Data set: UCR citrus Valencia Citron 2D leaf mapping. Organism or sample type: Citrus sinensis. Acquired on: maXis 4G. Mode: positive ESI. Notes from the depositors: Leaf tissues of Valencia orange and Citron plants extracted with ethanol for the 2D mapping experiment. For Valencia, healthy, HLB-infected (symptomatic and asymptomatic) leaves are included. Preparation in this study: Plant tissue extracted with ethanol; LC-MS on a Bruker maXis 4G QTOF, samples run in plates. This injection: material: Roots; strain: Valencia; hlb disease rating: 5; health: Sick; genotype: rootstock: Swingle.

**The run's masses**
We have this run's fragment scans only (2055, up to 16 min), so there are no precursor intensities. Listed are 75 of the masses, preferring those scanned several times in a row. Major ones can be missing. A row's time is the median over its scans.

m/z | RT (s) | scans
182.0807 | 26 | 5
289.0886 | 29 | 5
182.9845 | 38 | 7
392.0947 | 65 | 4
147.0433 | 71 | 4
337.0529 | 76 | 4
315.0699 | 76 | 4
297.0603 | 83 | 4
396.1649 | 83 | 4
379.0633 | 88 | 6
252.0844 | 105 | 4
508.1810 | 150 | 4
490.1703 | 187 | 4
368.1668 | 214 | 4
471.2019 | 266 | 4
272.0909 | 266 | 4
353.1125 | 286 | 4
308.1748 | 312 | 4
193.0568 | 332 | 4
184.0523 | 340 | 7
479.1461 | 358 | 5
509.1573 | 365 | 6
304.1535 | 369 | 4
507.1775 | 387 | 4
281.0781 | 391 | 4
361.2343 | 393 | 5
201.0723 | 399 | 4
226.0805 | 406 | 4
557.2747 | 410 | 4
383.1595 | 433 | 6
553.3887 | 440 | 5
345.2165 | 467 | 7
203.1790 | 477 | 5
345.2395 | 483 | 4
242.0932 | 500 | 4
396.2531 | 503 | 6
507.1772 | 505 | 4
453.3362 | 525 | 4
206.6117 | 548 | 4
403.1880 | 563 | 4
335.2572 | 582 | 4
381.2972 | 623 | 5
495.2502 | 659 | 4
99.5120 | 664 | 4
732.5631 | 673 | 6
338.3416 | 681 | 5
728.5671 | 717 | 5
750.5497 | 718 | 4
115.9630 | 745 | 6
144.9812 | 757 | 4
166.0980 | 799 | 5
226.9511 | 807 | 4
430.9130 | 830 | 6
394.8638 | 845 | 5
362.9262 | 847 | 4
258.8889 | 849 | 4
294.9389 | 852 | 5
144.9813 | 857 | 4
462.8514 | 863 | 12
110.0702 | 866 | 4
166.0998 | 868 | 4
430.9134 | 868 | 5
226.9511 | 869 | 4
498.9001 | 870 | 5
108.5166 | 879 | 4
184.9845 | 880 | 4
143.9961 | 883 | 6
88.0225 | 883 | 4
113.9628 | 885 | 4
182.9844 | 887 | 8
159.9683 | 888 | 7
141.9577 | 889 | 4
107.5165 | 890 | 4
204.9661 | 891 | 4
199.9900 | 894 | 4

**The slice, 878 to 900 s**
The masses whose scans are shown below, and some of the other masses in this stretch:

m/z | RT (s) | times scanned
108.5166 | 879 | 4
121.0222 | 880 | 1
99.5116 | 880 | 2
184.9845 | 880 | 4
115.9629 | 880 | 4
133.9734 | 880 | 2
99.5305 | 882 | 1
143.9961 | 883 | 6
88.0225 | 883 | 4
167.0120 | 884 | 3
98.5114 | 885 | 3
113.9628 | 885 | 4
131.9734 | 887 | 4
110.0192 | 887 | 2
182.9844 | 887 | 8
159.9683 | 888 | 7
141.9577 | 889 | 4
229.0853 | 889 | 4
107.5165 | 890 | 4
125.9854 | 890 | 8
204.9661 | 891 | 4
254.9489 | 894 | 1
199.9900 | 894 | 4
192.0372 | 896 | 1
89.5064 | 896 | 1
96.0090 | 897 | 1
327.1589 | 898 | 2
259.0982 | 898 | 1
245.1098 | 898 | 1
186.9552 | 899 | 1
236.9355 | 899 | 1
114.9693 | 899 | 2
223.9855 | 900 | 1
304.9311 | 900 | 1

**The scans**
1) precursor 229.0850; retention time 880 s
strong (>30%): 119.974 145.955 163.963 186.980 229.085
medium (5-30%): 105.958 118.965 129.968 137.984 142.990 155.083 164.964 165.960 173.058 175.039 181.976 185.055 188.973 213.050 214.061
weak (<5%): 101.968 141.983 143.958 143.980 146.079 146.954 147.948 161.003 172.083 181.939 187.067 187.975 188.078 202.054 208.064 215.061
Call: C14H13O3+; most likely C14H12O3 as [M+H]+. No structure assigned. Much of the strong signal is not assigned to this ion.

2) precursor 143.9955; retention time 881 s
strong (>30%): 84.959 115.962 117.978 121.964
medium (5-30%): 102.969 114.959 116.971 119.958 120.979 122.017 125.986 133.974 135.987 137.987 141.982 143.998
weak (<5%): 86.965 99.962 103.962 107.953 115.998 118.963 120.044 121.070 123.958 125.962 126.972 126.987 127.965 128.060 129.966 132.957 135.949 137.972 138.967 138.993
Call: Likely inorganic or metal-containing ion. Confidence 0.80.

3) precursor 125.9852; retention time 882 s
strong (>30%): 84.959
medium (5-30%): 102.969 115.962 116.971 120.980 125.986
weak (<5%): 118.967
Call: Likely inorganic or metal-containing ion. Confidence 0.80.

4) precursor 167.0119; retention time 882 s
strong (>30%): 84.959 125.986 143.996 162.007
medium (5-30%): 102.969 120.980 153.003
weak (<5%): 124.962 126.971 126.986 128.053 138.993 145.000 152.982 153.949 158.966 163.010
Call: Likely inorganic or metal-containing ion. Confidence 0.80.

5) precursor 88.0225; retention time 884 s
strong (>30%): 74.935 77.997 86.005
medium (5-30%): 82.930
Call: Best ion formula, uncertain: C3H6NS+.

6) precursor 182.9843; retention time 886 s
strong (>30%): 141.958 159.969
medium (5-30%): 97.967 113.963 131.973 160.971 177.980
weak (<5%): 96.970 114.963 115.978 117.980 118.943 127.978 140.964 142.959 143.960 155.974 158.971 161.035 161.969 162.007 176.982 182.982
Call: Likely inorganic or metal-containing ion. Confidence 0.80.

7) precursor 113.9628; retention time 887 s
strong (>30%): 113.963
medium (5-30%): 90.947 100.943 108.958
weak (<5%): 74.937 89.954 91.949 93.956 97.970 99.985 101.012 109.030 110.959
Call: Likely iron adduct ion: FeC2H4NO+. This scan alone may not settle the call. Confidence 0.93.

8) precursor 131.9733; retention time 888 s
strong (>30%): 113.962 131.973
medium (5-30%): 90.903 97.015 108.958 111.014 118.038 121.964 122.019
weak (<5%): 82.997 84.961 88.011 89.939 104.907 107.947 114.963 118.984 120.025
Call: Likely iron adduct ion: FeC2H6NO2+. This scan alone may not settle the call. Confidence 0.95.

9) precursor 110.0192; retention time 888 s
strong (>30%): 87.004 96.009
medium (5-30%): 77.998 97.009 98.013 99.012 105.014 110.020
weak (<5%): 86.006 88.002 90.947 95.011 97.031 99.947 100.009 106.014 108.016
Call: Likely inorganic or metal-containing ion. Confidence 0.81.

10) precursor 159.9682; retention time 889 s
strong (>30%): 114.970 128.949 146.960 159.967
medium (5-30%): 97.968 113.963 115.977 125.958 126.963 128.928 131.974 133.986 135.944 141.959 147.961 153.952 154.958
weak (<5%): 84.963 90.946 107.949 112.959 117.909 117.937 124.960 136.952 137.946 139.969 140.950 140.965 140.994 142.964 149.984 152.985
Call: Likely inorganic or metal-containing ion. Confidence 0.80.

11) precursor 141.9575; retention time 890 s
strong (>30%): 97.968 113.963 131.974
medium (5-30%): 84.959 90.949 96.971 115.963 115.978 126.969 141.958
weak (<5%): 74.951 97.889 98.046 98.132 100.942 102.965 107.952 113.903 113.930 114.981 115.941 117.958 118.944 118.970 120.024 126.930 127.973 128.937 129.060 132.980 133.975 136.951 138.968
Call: Likely inorganic or metal-containing ion. Confidence 0.80.

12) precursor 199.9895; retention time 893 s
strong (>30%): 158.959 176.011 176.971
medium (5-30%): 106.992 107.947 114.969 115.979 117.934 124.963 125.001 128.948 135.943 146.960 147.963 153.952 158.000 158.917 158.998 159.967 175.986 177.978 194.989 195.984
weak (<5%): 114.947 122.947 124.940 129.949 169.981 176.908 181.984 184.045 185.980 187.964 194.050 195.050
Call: Likely inorganic or metal-containing ion. Confidence 0.80.

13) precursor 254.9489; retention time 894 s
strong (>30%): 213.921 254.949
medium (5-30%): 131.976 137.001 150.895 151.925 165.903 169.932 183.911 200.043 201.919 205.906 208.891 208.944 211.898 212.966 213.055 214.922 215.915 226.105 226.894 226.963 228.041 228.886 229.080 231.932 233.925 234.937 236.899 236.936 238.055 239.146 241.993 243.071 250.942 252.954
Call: Best ion formula, uncertain: C7H6Cl3N2O2+.

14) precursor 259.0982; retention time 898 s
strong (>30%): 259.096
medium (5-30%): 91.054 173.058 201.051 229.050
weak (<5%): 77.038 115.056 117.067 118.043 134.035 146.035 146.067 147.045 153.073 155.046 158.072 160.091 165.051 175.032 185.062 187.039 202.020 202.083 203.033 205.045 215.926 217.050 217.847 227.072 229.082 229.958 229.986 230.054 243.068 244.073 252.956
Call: Tentatively Xanthoxyletin, COc1c2c(cc3oc(=O)ccc13)OC(C)(C)C=C2 or a related isomer (C15H14O4, [M+H]+). Confidence 0.52.
Candidates for C15H14O4 [M+H]+, with the chance of each:
Xanthoxyletin, COc1c2c(cc3oc(=O)ccc13)OC(C)(C)C=C2 24%
5-Methoxyseselin, COc1cc2c(c3oc(=O)ccc13)C=CC(C)(C)O2 8%
4-methoxy-8,8-dimethylpyrano[2,3-f]chromen-2-one, COc1cc(=O)oc2c3c(ccc12)OC(C)(C)C=C3 7%
Alloxanthoxyletin, COc1cc2oc(=O)ccc2c2c1C=CC(C)(C)O2 7%
something else 54%
Assigned peaks:
77.038: C6H5+
91.054: C7H7+
147.045: C9H7O2+
173.058: C11H9O2+ loss of C4H6O2
187.039: C11H7O3+ loss of C4H8O
203.033: C11H7O4+ loss of C4H8
217.050: C12H9O4+ loss of C3H6
229.050: C13H9O4+ loss of C2H6
259.096: C15H15O4+ precursor

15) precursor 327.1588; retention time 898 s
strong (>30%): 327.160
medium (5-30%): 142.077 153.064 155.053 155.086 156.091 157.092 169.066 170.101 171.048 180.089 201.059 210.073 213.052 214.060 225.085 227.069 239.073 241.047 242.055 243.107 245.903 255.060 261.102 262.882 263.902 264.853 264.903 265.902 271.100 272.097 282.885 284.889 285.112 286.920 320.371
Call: Best ion formula, uncertain: C20H23O4+. Much of the strong signal is not assigned to this ion.

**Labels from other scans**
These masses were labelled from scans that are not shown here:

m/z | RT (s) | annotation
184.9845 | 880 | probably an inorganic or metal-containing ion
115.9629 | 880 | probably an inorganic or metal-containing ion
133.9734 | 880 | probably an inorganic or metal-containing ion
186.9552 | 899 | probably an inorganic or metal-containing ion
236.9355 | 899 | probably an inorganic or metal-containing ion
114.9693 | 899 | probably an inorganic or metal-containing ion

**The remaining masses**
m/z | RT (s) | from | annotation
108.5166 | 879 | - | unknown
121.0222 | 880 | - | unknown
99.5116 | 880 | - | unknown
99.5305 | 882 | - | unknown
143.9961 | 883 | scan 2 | probably an inorganic or metal-containing ion
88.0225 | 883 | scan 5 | tentatively C3H6NS+
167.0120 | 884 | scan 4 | probably an inorganic or metal-containing ion
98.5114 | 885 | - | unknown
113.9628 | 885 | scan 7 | probably an iron adduct ion
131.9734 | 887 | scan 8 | probably an iron adduct ion
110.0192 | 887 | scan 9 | probably an inorganic or metal-containing ion
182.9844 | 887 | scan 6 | probably an inorganic or metal-containing ion
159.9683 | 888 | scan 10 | probably an inorganic or metal-containing ion
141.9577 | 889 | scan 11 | probably an inorganic or metal-containing ion
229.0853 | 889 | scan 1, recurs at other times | probably C14H12O3 [M+H]+ (the spectrum may be mixed) (perhaps background, or a peak's tail)
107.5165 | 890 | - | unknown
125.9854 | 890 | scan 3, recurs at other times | probably an inorganic or metal-containing ion (perhaps background, or a peak's tail)
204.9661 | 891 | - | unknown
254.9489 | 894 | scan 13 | tentatively C7H6Cl3N2O2+
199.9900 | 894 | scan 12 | probably an inorganic or metal-containing ion
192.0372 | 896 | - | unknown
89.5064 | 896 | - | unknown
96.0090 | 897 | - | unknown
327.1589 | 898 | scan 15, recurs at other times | tentatively C20H23O4+ (the spectrum may be mixed) (perhaps background, or a peak's tail)
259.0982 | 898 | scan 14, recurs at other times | tentatively Xanthoxyletin or an isomer, C15H14O4 [M+H]+ (perhaps background, or a peak's tail)
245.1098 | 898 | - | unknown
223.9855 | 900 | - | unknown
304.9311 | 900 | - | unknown